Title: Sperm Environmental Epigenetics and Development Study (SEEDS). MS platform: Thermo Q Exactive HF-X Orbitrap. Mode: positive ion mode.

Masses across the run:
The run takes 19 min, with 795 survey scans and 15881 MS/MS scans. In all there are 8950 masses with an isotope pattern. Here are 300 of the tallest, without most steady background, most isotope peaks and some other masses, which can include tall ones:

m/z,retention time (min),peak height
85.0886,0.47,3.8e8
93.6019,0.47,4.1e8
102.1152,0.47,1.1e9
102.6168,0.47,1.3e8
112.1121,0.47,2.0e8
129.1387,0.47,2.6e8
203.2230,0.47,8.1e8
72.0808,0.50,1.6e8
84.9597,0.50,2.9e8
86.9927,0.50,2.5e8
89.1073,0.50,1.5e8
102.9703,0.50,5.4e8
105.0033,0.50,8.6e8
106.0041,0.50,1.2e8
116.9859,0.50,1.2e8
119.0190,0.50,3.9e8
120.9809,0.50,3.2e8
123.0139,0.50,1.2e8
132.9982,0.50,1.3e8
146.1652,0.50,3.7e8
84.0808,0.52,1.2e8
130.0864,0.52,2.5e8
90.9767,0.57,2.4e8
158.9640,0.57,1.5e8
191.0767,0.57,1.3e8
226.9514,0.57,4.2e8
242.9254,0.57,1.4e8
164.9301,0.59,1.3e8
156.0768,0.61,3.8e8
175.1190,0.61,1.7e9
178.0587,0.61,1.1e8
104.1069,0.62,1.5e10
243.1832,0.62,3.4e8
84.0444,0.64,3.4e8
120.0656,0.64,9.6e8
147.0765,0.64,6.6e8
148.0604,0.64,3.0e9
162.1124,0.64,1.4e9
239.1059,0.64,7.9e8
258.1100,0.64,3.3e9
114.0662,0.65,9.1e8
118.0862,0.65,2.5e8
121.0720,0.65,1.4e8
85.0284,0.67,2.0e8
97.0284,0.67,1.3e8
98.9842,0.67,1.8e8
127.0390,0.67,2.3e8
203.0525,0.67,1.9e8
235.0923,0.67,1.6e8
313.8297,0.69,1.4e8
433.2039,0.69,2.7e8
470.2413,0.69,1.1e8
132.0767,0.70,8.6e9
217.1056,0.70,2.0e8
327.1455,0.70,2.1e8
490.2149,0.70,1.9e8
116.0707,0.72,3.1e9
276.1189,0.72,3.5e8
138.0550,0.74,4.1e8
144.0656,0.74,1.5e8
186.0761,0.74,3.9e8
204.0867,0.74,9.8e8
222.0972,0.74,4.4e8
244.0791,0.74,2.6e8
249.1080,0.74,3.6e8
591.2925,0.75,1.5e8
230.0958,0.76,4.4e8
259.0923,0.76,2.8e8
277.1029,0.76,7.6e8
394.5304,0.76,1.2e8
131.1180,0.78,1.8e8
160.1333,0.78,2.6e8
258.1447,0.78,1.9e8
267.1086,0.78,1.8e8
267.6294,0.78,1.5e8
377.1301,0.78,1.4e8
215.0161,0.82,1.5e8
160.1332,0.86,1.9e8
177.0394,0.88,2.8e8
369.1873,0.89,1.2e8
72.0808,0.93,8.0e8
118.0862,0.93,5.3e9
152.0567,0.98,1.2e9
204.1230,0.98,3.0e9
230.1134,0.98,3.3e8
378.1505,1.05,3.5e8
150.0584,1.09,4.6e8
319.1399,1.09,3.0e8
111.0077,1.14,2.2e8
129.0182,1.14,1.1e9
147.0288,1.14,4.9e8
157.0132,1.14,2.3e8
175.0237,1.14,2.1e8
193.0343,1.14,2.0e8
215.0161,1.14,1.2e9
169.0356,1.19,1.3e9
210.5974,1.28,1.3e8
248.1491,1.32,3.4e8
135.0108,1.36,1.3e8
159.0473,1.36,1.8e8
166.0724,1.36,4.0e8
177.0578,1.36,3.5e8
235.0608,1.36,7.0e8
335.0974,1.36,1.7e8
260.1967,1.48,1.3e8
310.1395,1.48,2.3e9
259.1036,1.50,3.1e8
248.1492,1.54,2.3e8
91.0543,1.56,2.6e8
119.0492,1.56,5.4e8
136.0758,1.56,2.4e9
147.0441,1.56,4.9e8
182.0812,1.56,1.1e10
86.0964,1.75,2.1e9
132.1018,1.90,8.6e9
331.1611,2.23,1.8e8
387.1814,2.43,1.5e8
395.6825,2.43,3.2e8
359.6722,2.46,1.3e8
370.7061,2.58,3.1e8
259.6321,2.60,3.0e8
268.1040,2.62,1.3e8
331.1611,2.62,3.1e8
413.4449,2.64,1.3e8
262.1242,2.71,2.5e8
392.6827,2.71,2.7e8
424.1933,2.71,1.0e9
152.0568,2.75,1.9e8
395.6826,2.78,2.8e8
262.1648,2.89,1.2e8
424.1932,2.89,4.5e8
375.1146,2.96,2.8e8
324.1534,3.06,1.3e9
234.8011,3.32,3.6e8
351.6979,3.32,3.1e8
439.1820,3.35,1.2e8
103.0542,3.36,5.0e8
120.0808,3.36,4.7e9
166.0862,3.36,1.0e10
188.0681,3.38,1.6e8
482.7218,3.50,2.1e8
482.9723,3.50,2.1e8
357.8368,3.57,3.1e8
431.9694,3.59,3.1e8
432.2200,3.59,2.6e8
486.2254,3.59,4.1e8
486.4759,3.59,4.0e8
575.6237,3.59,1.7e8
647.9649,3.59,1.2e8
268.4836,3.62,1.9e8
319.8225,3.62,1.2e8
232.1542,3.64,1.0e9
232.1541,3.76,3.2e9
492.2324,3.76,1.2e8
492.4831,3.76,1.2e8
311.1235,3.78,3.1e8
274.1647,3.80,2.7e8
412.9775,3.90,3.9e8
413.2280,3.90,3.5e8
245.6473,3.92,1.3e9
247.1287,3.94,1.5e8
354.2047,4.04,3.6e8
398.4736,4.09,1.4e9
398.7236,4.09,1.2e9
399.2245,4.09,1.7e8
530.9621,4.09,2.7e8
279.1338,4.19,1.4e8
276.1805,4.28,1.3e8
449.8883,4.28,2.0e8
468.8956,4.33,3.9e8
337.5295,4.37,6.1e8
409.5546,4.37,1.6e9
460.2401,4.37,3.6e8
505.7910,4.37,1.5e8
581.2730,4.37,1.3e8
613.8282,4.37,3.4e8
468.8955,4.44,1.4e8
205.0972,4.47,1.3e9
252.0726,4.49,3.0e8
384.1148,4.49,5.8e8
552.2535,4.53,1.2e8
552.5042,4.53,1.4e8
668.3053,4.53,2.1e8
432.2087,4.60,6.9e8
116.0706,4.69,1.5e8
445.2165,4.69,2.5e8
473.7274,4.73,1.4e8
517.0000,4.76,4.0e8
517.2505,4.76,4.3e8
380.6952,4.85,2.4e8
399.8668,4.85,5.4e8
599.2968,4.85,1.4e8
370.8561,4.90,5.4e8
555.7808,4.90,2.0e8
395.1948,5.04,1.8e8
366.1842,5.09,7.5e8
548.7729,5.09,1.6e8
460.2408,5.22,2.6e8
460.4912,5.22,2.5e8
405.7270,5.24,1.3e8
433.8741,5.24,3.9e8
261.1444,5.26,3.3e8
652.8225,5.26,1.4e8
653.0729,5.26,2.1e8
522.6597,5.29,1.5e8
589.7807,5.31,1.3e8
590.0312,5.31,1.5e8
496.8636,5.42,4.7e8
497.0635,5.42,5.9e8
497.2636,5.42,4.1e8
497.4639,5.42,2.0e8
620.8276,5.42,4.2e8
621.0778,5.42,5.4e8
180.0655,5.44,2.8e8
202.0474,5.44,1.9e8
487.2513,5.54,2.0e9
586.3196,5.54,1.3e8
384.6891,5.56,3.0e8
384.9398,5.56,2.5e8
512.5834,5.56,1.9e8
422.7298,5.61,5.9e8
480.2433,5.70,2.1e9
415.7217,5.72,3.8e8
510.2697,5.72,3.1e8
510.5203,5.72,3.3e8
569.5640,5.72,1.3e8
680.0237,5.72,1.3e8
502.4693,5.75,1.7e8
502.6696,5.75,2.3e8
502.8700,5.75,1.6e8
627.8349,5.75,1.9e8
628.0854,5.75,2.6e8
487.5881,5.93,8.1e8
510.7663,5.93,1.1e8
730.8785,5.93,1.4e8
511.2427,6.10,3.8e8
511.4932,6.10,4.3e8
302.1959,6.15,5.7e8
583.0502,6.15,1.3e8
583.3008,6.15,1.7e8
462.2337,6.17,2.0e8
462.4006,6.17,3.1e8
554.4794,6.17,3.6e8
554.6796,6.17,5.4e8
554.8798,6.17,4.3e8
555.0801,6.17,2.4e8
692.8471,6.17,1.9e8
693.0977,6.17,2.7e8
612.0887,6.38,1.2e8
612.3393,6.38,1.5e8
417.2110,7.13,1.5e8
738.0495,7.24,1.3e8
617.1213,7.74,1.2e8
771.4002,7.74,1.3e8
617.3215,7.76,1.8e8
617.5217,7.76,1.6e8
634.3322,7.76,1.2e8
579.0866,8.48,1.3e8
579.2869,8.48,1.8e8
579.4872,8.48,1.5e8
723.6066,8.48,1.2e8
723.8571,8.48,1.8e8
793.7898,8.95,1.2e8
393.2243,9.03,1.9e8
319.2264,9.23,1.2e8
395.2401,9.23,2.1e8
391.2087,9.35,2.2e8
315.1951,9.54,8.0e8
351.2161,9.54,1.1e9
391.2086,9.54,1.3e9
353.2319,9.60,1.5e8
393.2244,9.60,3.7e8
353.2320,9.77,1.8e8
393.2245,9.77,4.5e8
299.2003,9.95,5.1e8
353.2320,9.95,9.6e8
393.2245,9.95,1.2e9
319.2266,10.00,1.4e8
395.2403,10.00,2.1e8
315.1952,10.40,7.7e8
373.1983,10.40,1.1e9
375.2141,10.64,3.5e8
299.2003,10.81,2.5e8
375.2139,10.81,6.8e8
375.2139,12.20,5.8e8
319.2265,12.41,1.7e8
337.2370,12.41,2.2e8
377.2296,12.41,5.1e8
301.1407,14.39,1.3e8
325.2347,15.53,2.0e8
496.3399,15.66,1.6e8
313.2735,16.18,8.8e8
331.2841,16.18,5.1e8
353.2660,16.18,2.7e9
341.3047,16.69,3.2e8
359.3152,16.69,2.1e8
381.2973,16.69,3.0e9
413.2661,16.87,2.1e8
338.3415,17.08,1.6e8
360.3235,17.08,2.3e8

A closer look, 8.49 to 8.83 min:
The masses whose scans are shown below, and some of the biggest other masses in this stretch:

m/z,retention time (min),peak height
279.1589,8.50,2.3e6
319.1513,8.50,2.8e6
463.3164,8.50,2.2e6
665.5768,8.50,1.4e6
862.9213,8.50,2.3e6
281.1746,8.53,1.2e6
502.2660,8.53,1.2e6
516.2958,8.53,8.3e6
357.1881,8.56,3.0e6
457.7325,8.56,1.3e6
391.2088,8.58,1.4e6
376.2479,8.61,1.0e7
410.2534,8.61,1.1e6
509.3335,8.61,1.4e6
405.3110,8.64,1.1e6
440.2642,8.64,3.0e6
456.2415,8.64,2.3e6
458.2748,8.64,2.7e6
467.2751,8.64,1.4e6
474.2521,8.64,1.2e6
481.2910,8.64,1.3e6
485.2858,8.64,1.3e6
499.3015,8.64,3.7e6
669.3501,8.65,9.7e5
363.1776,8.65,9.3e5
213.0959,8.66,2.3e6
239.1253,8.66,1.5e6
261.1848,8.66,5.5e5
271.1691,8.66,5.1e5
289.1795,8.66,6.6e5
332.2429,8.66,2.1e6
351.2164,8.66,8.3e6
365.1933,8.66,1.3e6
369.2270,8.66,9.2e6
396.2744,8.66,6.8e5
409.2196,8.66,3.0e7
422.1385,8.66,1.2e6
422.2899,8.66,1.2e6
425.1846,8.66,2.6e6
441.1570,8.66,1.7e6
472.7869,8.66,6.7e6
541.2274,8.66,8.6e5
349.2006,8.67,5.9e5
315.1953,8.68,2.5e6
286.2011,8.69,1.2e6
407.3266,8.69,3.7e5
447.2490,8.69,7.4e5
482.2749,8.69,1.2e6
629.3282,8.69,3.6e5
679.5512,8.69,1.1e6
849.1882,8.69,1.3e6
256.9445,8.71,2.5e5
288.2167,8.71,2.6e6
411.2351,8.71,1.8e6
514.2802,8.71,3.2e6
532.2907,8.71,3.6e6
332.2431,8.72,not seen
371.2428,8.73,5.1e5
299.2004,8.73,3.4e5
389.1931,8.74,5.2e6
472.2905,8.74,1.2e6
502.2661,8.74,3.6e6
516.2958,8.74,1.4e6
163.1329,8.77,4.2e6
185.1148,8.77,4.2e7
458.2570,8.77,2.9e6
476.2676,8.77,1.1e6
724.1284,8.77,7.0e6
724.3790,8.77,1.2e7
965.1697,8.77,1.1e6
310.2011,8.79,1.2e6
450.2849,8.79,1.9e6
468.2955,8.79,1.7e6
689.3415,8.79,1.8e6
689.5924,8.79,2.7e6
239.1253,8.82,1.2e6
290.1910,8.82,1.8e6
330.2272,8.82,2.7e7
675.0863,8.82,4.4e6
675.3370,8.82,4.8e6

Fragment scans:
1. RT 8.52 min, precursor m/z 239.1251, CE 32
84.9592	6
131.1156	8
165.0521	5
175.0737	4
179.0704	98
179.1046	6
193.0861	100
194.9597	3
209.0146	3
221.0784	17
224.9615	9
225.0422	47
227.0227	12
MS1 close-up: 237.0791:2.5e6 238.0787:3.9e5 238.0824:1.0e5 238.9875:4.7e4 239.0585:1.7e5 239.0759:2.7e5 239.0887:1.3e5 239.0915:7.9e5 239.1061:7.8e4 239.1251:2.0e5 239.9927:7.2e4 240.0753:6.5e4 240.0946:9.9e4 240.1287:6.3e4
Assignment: Reads as siloxane background ion. This scan alone may not settle the call. Confidence 0.93. The spectrum may be mixed.

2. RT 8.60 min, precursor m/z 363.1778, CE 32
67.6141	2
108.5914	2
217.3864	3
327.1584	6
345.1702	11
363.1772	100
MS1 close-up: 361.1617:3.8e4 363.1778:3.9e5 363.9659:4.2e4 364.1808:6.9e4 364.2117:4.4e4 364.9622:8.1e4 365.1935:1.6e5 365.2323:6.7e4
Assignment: Ion formula C18H28NaO6+; adduct and structure open. This scan alone may not settle the call.

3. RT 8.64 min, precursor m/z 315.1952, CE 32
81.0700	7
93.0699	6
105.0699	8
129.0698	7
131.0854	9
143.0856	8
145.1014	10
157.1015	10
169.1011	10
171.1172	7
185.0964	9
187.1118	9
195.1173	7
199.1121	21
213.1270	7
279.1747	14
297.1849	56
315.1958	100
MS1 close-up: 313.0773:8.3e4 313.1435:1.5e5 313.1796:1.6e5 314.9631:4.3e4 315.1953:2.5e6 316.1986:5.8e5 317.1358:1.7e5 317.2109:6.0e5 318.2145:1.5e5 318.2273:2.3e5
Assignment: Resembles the [M+H-H2O]+ spectrum of prostaglandin J2 (CCCCCC(O)C=CC1=C(C=CCCCCC(=O)O)CCC1=O, m/z 317.2111); the precursor differs by -H2. Ion formula C20H27O3+. The formula is firmer than the structure.
Fragment ions:
m/z 315.1958 C20H27O3+ (precursor)
m/z 297.1849 C20H25O2+ (loss of H2O)
m/z 279.1747 C20H23O+ (loss of 2 H2O)
m/z 213.1270 C15H17O+
m/z 199.1121 C14H15O+
m/z 195.1173 C15H15+
m/z 187.1118 C13H15O+
m/z 185.0964 C13H13O+
m/z 171.1172 C13H15+
m/z 169.1011 C13H13+
m/z 157.1015 C12H13+
m/z 145.1014 C11H13+
m/z 143.0856 C11H11+
m/z 131.0854 C10H11+
m/z 129.0698 C10H9+
m/z 105.0699 C8H9+
m/z 93.0699 C7H9+
m/z 81.0700 C6H9+

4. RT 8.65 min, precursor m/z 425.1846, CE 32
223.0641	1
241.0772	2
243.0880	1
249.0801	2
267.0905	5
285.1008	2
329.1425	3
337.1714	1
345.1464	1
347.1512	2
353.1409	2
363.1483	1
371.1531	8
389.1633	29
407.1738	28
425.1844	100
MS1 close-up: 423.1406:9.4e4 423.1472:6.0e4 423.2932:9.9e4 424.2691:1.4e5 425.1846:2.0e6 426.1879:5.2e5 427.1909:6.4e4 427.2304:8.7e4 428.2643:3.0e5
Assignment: Losses from the precursor: H2O to 407.1738, 2 H2O to 389.1633, 3 H2O to 371.1531.

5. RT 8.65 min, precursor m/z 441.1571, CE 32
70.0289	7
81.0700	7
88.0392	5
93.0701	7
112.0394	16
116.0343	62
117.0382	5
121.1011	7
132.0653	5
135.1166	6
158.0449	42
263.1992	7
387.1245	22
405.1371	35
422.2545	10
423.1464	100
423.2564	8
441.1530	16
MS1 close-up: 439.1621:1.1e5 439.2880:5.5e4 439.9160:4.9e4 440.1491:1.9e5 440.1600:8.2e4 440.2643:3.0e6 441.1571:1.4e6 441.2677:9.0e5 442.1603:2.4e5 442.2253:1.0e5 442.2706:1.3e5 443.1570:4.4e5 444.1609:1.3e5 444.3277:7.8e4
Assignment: Losses from the precursor: H2O to 423.1464, 2 H2O to 405.1371. Formula candidates: C24H26ClN2O4+, score 0.65; C20H26N4NaO4S+, score 0.10. Top candidate: [M+H]+ of C24H25ClN2O4. If C24H26ClN2O4+: assigned ions: 423.1464 C24H24ClN2O3+, 405.1371 C24H22ClN2O2+, 158.0449 C6H8NO4+, 135.1166 C10H15+, 132.0653 C5H10NO3+, 121.1011 C9H13+, 116.0343 C4H6NO3+, 112.0394 C5H6NO2+, 93.0701 C7H9+, 88.0392 C3H6NO2+, 81.0700 C6H9+, 70.0289 C3H4NO+.

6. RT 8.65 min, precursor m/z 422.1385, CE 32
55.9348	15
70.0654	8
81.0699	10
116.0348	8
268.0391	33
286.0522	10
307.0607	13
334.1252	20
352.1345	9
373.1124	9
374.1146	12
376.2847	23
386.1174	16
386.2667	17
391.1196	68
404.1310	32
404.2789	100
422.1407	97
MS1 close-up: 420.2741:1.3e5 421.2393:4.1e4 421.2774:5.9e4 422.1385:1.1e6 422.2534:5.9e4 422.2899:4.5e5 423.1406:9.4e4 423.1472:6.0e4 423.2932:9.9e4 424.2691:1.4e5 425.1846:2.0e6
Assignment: Losses from the precursor: 2 H2O to 386.1174. Fragments with one fitting formula: 116.0348 C4H6NO3+, 81.0699 C6H9+, 70.0654 C4H8N+.

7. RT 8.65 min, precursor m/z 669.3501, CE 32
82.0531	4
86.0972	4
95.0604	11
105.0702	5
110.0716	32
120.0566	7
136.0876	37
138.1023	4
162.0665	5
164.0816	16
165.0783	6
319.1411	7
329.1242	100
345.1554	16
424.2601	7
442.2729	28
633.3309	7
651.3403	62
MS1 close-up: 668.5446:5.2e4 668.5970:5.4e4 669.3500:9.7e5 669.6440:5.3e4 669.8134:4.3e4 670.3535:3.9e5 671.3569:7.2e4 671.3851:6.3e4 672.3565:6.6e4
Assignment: Losses from the precursor: H2O to 651.3403. Fragments with one fitting formula: 110.0716 C5H8N3+, 95.0604 C5H7N2+. Possible markers: 110.0716 (histidine immonium).

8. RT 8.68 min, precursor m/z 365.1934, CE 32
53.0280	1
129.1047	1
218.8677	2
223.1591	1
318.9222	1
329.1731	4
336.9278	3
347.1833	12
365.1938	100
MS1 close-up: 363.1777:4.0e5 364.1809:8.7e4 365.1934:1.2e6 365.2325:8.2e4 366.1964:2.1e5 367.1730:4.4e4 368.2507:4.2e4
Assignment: Likely formula C18H30O6 ([M+Na]+, ion C18H30NaO6+). Confidence 0.95.
Structure candidates for C18H30O6 [M+Na]+, most likely first:
2,3-Dinor-6-keto-prostaglandin F1 a, CCCCCC(O)C=CC1C(O)CC(O)C1CC(=O)CCC(=O)O: 35%
2,3-Dinor-TXB2 (LMFA03030003), CCCCCC(O)C=CC1OC(O)CC(O)C1CC=CCC(=O)O: 14%
CCCCCC(C=CC1C(O)CC(=O)C1CCCCC(=O)O)OO: 3%
something else: 48%
Fragment ions:
m/z 365.1938 C18H30NaO6+ (precursor)
m/z 347.1833 C18H28NaO5+ (loss of H2O)

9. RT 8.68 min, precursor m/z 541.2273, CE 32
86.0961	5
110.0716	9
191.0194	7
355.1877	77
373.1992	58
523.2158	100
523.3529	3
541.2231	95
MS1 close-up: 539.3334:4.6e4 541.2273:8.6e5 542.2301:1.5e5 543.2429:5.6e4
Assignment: Losses from the precursor: H2O to 523.2158. Formula candidates: C20H38N4O11P+, score 0.50. Top candidate: [M+H]+ of C20H37N4O11P. If C20H38N4O11P+: assigned product ions: 523.2158 C20H36N4O10P+, 110.0716 C5H8N3+, 86.0961 C5H12N+.

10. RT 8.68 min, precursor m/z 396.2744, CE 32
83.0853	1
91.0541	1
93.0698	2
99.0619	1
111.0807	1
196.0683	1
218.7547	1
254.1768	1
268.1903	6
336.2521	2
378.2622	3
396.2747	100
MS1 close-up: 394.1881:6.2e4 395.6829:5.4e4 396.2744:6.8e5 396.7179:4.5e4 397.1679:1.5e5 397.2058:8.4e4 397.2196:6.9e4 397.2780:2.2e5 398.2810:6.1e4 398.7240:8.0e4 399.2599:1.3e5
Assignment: Ion formula C22H38NO5+; adduct and structure open. Confidence 0.98.
Fragment ions:
m/z 396.2747 C22H38NO5+ (precursor)
m/z 268.1903 C15H26NO3+
m/z 111.0807 C7H11O+
m/z 93.0698 C7H9+
m/z 91.0541 C7H7+
m/z 83.0853 C6H11+

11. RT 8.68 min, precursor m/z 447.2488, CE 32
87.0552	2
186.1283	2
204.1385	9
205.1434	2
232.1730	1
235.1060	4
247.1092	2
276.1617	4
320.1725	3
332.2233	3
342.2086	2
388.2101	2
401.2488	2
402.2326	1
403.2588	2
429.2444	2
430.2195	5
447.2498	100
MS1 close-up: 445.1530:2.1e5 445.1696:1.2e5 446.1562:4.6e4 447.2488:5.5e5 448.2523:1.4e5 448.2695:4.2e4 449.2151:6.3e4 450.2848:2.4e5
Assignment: Best ion formula, uncertain: C24H35N2O6+. Confidence 0.77.
Fragment ions:
m/z 447.2498 C24H35N2O6+ (precursor)
m/z 403.2588 C23H35N2O4+ (loss of CO2)
m/z 332.2233 C20H30NO3+
m/z 320.1725 C17H24N2O4+•
m/z 204.1385 C13H18NO+
m/z 186.1283 C13H16N+
m/z 87.0552 C3H7N2O+

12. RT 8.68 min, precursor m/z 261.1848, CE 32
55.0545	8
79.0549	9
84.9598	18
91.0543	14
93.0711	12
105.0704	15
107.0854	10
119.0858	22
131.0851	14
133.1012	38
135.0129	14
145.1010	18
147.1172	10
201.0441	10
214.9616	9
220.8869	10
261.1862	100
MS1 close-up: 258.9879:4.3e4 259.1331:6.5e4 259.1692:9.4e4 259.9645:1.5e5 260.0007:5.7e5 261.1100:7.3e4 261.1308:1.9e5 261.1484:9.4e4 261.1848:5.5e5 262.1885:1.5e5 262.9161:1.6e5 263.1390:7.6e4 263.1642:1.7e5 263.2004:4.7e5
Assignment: Ion formula C17H25O2+; adduct and structure open. Confidence 0.98.
Fragment ions:
m/z 261.1862 C17H25O2+ (precursor)
m/z 147.1172 C11H15+
m/z 145.1010 C11H13+
m/z 133.1012 C10H13+
m/z 131.0851 C10H11+
m/z 119.0858 C9H11+
m/z 107.0854 C8H11+
m/z 105.0704 C8H9+
m/z 91.0543 C7H7+
m/z 79.0549 C6H7+
m/z 55.0545 C4H7+

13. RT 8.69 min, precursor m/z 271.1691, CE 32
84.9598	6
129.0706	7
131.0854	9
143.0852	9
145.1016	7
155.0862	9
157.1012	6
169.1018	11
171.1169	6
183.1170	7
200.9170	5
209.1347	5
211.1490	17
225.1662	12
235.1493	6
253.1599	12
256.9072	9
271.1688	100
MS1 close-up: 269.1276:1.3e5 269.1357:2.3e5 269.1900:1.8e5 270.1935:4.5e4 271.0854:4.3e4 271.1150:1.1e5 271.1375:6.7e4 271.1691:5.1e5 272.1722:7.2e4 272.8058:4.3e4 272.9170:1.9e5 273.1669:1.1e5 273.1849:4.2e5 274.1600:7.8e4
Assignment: Ion formula C18H23O2+; adduct and structure open. Confidence 1.00.
Fragment ions:
m/z 271.1688 C18H23O2+ (precursor)
m/z 211.1490 C16H19+ (loss of C2H4O2)
m/z 183.1170 C14H15+ (loss of C4H8O2)
m/z 171.1169 C13H15+
m/z 169.1018 C13H13+
m/z 157.1012 C12H13+
m/z 155.0862 C12H11+
m/z 145.1016 C11H13+
m/z 143.0852 C11H11+
m/z 131.0854 C10H11+
m/z 129.0706 C10H9+

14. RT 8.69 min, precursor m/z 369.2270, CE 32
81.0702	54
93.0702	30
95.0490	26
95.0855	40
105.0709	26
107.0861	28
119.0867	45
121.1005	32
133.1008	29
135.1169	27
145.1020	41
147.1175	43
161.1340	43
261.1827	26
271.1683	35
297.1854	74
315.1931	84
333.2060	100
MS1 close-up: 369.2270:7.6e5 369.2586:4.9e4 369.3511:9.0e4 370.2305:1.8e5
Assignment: Ion formula C20H33O6+; adduct and structure open. Confidence 0.99.
Fragment ions:
m/z 333.2060 C20H29O4+ (loss of 2 H2O)
m/z 297.1854 C20H25O2+
m/z 147.1175 C11H15+
m/z 145.1020 C11H13+
m/z 135.1169 C10H15+
m/z 133.1008 C10H13+
m/z 121.1005 C9H13+
m/z 107.0861 C8H11+
m/z 105.0709 C8H9+
m/z 95.0855 C7H11+
m/z 95.0490 C6H7O+
m/z 93.0702 C7H9+
m/z 81.0702 C6H9+

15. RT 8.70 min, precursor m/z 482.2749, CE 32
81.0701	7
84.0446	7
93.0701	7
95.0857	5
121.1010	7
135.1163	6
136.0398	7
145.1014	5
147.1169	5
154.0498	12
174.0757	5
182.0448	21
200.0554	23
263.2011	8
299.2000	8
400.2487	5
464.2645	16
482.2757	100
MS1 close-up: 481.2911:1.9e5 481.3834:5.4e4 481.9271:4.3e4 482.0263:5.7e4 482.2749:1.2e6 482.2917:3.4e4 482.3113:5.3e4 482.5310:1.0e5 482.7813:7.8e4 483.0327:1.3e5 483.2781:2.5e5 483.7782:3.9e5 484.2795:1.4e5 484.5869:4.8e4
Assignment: Best ion formula, uncertain: C25H40NO8+. Confidence 0.78.
Fragment ions:
m/z 482.2757 C25H40NO8+ (precursor)
m/z 464.2645 C25H38NO7+ (loss of H2O)
m/z 400.2487 C24H34NO4+
m/z 299.2000 C20H27O2+
m/z 263.2011 C17H27O2+
m/z 200.0554 C8H10NO5+
m/z 182.0448 C8H8NO4+
m/z 174.0757 C7H12NO4+
m/z 154.0498 C7H8NO3+
m/z 147.1169 C11H15+
m/z 145.1014 C11H13+
m/z 136.0398 C7H6NO2+
m/z 135.1163 C10H15+
m/z 121.1010 C9H13+
m/z 95.0857 C7H11+
m/z 93.0701 C7H9+
m/z 84.0446 C4H6NO+
m/z 81.0701 C6H9+

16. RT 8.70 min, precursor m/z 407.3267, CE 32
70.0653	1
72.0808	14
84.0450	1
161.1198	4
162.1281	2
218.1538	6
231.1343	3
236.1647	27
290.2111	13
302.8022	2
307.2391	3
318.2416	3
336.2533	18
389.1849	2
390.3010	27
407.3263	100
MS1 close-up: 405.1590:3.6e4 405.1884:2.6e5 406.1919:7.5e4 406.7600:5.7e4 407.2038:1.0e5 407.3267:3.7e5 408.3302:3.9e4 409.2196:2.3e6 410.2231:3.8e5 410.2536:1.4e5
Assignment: Ion formula C24H43N2O3+; adduct and structure open. Confidence 0.99.
Fragment ions:
m/z 407.3263 C24H43N2O3+ (precursor)
m/z 390.3010 C24H40NO3+ (loss of NH3)
m/z 336.2533 C20H34NO3+ (loss of C4H9N)
m/z 307.2391 C18H31N2O2+
m/z 290.2111 C18H28NO2+
m/z 236.1647 C14H22NO2+
m/z 218.1538 C14H20NO+
m/z 162.1281 C11H16N+
m/z 161.1198 C11H15N+•
m/z 84.0450 C4H6NO+
m/z 72.0808 C4H10N+
m/z 70.0653 C4H8N+

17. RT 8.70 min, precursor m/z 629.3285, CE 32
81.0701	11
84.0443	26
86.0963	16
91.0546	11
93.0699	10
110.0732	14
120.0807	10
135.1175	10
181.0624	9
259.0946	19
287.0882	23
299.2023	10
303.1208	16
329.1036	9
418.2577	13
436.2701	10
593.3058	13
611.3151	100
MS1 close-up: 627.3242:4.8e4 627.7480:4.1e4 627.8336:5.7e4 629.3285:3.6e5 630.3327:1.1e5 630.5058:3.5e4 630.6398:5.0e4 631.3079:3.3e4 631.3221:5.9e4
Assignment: Fragments with one fitting formula: 135.1175 C10H15+, 120.0807 C8H10N+, 93.0699 C7H9+, 91.0546 C7H7+, 86.0963 C5H12N+, 84.0443 C4H6NO+, 81.0701 C6H9+. Possible markers: 86.0963 (leucine or isoleucine immonium), 84.0443 (glutamate or glutamine fragment).

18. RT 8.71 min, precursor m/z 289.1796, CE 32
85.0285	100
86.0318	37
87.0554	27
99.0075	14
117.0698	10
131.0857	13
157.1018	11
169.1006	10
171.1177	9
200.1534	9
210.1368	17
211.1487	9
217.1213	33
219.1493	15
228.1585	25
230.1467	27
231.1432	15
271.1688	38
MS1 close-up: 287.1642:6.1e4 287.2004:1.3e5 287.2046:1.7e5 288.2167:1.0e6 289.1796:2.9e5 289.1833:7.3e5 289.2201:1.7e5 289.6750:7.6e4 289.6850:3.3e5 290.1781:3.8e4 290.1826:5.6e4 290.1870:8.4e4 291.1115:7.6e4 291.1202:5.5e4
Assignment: Best ion formula, uncertain: C18H25O3+. The spectrum may be mixed.

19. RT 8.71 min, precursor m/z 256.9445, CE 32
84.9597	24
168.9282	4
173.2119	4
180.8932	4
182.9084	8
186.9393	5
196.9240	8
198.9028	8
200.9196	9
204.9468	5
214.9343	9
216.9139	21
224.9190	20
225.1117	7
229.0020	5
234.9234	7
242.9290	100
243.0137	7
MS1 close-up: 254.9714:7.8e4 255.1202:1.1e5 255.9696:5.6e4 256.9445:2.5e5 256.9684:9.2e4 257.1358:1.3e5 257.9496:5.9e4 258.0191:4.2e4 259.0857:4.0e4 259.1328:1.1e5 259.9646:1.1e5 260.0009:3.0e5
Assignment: Reads as inorganic or metal-containing ion. Confidence 0.80.

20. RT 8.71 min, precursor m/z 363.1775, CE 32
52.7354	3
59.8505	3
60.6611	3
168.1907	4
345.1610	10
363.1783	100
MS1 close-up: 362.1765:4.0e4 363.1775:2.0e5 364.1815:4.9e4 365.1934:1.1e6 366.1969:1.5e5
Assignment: Best ion formula, uncertain: C18H28NaO6+. This scan alone may not settle the call.

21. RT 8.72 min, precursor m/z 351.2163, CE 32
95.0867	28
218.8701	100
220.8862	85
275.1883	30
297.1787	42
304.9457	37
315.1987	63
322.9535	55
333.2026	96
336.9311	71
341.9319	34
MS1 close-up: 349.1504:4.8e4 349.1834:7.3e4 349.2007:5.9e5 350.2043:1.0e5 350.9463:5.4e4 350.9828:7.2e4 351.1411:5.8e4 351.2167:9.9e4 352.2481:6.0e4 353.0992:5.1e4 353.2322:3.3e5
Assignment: Ion formula C20H31O5+; adduct and structure open. This scan alone may not settle the call. Some main peaks are unassigned, so the spectrum may be mixed. The spectrum may be mixed.

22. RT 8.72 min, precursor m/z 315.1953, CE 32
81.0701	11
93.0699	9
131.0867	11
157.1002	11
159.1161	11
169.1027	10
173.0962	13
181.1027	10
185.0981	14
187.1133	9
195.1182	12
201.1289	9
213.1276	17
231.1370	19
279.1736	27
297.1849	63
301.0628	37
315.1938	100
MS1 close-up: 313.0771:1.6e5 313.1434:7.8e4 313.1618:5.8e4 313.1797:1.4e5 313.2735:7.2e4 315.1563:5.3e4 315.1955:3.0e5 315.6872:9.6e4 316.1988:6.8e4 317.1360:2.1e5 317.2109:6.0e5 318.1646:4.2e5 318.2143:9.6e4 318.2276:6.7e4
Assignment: Losses from the precursor: H2O to 297.1849, 2 H2O to 279.1736. Fragments with one fitting formula: 93.0699 C7H9+, 81.0701 C6H9+.

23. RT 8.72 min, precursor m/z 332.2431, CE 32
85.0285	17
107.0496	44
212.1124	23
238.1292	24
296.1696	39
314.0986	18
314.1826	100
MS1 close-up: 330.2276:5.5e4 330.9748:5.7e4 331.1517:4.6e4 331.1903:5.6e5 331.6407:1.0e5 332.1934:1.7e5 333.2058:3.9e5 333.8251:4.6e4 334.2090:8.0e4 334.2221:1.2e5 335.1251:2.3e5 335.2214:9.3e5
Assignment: Ion formula C17H34NO5+; adduct and structure open. This scan alone may not settle the call.

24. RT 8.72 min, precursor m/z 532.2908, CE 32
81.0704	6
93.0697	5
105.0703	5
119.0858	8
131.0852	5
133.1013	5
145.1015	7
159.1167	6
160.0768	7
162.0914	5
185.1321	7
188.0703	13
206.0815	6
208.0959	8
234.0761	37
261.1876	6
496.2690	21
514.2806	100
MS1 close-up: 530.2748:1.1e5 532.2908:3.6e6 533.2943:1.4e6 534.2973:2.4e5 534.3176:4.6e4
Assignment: Best ion formula, uncertain: C29H42NO8+. Confidence 0.83.
Fragment ions:
m/z 514.2806 C29H40NO7+ (loss of H2O)
m/z 496.2690 C29H38NO6+ (loss of 2 H2O)
m/z 234.0761 C12H12NO4+
m/z 208.0959 C11H14NO3+
m/z 206.0815 C11H12NO3+
m/z 188.0703 C11H10NO2+
m/z 185.1321 C14H17+
m/z 162.0914 C10H12NO+
m/z 160.0768 C10H10NO+
m/z 159.1167 C12H15+
m/z 145.1015 C11H13+
m/z 133.1013 C10H13+
m/z 131.0852 C10H11+
m/z 119.0858 C9H11+
m/z 105.0703 C8H9+
m/z 93.0697 C7H9+
m/z 81.0704 C6H9+

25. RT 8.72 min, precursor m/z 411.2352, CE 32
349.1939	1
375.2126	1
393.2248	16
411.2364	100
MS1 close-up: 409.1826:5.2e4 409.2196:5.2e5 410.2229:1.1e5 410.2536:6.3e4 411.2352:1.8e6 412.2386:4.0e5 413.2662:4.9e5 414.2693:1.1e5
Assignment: Best ion formula, uncertain: C20H36NaO7+. This scan alone may not settle the call. Confidence 0.72.
Fragment ions:
m/z 411.2364 C20H36NaO7+ (precursor)
m/z 393.2248 C20H34NaO6+ (loss of H2O)

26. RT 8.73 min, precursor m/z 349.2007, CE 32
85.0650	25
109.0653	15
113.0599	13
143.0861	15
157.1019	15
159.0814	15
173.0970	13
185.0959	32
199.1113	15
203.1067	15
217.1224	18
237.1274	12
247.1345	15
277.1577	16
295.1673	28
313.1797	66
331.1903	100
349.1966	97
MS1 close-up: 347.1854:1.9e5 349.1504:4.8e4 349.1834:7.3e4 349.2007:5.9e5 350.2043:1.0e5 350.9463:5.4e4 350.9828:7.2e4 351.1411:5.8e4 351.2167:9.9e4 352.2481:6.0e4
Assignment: Losses from the precursor: H2O to 331.1903, 2 H2O to 313.1797. Fragments with one fitting formula: 143.0861 C11H11+, 113.0599 C6H9O2+, 109.0653 C7H9O+, 85.0650 C5H9O+. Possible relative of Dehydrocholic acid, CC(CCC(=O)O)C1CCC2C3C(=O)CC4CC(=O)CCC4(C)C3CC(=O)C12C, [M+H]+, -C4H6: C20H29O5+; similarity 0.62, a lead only.

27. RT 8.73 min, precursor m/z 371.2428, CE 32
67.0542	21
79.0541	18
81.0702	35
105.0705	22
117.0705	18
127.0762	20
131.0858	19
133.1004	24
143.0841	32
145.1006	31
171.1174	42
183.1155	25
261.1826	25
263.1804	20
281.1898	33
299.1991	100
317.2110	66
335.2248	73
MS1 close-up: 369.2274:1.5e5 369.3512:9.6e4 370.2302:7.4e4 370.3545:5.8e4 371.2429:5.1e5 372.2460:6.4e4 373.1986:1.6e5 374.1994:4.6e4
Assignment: Ion formula C20H35O6+; adduct and structure open. Confidence 1.00.
Fragment ions:
m/z 317.2110 C20H29O3+ (loss of 3 H2O)
m/z 281.1898 C20H25O+
m/z 171.1174 C13H15+
m/z 145.1006 C11H13+
m/z 133.1004 C10H13+
m/z 131.0858 C10H11+
m/z 127.0762 C7H11O2+
m/z 117.0705 C9H9+
m/z 105.0705 C8H9+
m/z 81.0702 C6H9+
m/z 79.0541 C6H7+
m/z 67.0542 C5H7+

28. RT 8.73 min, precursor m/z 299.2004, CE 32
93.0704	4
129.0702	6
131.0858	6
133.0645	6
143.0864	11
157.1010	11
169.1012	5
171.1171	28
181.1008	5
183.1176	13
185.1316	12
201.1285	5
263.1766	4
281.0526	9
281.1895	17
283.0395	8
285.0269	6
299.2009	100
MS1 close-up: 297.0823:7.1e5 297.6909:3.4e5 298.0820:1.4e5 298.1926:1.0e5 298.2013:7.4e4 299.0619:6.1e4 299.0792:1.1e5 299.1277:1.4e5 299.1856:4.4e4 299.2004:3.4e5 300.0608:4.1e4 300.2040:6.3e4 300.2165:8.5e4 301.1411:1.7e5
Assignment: Ion formula C20H27O2+; adduct and structure open. Confidence 1.00.
Structure candidates for C20H30O4 [M+H-2H2O]+, most likely first:
Prostaglandin J2, CCCCCC(O)C=CC1C(=O)C=CC1CC=CCCCC(=O)O: 12%
something else: 88%
Fragment ions:
m/z 299.2009 C20H27O2+ (precursor)
m/z 281.1895 C20H25O+ (loss of H2O)
m/z 201.1285 C14H17O+ (loss of C6H10O)
m/z 185.1316 C14H17+
m/z 183.1176 C14H15+
m/z 181.1008 C14H13+
m/z 171.1171 C13H15+
m/z 169.1012 C13H13+
m/z 157.1010 C12H13+
m/z 143.0864 C11H11+
m/z 133.0645 C9H9O+
m/z 131.0858 C10H11+
m/z 129.0702 C10H9+
m/z 93.0704 C7H9+

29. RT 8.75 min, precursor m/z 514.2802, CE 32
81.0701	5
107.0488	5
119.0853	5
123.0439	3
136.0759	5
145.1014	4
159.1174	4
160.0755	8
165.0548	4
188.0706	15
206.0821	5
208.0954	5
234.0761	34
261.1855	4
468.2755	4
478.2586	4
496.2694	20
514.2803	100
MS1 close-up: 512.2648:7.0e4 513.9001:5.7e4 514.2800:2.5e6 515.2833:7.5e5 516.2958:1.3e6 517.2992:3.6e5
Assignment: Comes out with scan 24, which has this ion among its fragments, so it may be a piece formed before the scan. From this scan alone: Best ion formula, uncertain: C29H40NO7+. Confidence 0.77.
Fragment ions:
m/z 514.2803 C29H40NO7+ (precursor)
m/z 496.2694 C29H38NO6+ (loss of H2O)
m/z 478.2586 C29H36NO5+ (loss of 2 H2O)
m/z 468.2755 C28H38NO5+ (loss of CH2O2)
m/z 261.1855 C17H25O2+
m/z 234.0761 C12H12NO4+
m/z 206.0821 C11H12NO3+
m/z 188.0706 C11H10NO2+
m/z 165.0548 C9H9O3+
m/z 160.0755 C10H10NO+
m/z 159.1174 C12H15+
m/z 145.1014 C11H13+
m/z 136.0759 C8H10NO+
m/z 123.0439 C7H7O2+
m/z 119.0853 C9H11+
m/z 107.0488 C7H7O+
m/z 81.0701 C6H9+

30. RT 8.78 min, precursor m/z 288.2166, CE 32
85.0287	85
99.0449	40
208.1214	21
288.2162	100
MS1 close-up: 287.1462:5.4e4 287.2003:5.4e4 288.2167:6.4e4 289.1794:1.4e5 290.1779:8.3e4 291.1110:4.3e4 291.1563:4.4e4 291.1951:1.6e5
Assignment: Ion formula C15H30NO4+; adduct and structure open. Confidence 0.92.
Fragment ions:
m/z 288.2162 C15H30NO4+ (precursor)
m/z 99.0449 C5H7O2+
m/z 85.0287 C4H5O2+

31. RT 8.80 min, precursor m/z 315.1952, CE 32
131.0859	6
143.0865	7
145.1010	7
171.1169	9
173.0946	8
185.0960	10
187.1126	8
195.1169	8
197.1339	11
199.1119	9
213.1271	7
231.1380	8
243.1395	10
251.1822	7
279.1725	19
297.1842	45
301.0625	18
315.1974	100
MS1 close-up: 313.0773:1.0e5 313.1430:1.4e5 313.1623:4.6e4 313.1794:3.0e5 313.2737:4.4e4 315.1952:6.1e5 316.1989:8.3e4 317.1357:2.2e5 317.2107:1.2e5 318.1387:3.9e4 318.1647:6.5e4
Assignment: Ion formula C20H27O3+; adduct and structure open. Confidence 0.98.
Fragment ions:
m/z 315.1974 C20H27O3+ (precursor)
m/z 297.1842 C20H25O2+ (loss of H2O)
m/z 231.1380 C15H19O2+ (loss of C5H8O)
m/z 213.1271 C15H17O+
m/z 199.1119 C14H15O+
m/z 195.1169 C15H15+
m/z 187.1126 C13H15O+
m/z 185.0960 C13H13O+
m/z 171.1169 C13H15+
m/z 145.1010 C11H13+
m/z 143.0865 C11H11+
m/z 131.0859 C10H11+

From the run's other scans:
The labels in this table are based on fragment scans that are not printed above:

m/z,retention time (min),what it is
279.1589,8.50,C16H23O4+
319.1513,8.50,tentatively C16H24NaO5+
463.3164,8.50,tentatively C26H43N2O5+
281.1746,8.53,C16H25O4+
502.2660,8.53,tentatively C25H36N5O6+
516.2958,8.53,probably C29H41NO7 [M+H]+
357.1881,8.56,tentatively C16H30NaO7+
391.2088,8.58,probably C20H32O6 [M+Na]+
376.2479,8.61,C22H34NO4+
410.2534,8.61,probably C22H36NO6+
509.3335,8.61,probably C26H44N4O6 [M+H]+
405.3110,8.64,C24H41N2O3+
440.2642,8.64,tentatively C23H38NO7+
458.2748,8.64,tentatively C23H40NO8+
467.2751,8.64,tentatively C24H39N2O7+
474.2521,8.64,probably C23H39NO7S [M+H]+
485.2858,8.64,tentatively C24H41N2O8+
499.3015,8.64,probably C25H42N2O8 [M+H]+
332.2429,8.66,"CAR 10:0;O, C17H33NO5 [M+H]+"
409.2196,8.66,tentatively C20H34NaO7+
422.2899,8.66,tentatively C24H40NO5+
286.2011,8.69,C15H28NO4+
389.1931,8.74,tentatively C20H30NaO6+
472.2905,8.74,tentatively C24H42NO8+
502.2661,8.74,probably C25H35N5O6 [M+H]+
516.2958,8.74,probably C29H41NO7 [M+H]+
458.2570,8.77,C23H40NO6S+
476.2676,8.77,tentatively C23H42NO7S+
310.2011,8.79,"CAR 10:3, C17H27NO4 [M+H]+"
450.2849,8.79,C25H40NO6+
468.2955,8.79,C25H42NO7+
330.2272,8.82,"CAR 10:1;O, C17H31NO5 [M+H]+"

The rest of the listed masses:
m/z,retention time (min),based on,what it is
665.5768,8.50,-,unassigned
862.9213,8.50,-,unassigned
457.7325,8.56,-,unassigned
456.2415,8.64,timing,probably [M+H-H2O]+ of the molecule that gives 474.2521 (C23H39NO7S)
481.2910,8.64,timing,probably [M+H-H2O]+ of the molecule that gives 499.3015 (C25H42N2O8)
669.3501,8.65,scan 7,unassigned
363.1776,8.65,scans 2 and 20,probably C18H28NaO6+
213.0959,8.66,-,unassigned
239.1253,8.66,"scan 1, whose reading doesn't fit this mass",unassigned
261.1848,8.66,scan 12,C17H25O2+
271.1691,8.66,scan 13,C18H23O2+
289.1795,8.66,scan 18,tentatively C18H25O3+ (the spectrum may be mixed)
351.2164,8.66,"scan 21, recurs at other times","probably C20H31O5+ (the spectrum may be mixed) (perhaps background, or a peak's tail)"
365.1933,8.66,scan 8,probably C18H30O6 [M+Na]+
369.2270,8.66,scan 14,C20H33O6+
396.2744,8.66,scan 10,C22H38NO5+
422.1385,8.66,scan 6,unassigned
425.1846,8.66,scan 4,unassigned
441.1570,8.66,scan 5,unassigned
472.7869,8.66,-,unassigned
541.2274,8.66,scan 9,unassigned
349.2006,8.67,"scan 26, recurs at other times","unassigned (perhaps background, or a peak's tail)"
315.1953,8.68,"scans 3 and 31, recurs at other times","C20H27O3+ (perhaps background, or a peak's tail)"
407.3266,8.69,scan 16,C24H43N2O3+
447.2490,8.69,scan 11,tentatively C24H35N2O6+
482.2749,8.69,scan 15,tentatively C25H40NO8+
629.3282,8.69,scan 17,unassigned
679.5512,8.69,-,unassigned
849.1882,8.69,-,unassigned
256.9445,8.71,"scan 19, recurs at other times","probably an inorganic or metal-containing ion (perhaps background, or a peak's tail)"
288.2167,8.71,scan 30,C15H30NO4+
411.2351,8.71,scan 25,tentatively C20H36NaO7+
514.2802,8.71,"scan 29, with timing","C29H40NO7+, probably an in-source fragment of the molecule that gives 532.2907 (tentatively C29H42NO8+)"
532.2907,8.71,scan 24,tentatively C29H42NO8+
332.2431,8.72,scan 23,"probably C17H34NO5+ (not in the survey scan, so doubtful)"
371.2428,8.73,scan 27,C20H35O6+
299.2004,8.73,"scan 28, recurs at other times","C20H27O2+ (perhaps background, or a peak's tail)"
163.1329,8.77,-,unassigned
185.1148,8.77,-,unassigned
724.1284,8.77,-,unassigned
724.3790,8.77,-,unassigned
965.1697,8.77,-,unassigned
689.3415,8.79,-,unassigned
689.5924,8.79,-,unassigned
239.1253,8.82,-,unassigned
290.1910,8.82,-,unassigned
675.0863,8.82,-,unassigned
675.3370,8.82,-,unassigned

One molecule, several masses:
- At 8.64 min, 2 masses probably come from one molecule, C25H42N2O8: 499.3015 [M+H]+ and 481.2910 [M+H-H2O]+.
- At 8.64 min, 2 masses probably come from one molecule, C23H39NO7S: 474.2521 [M+H]+ and 456.2415 [M+H-H2O]+.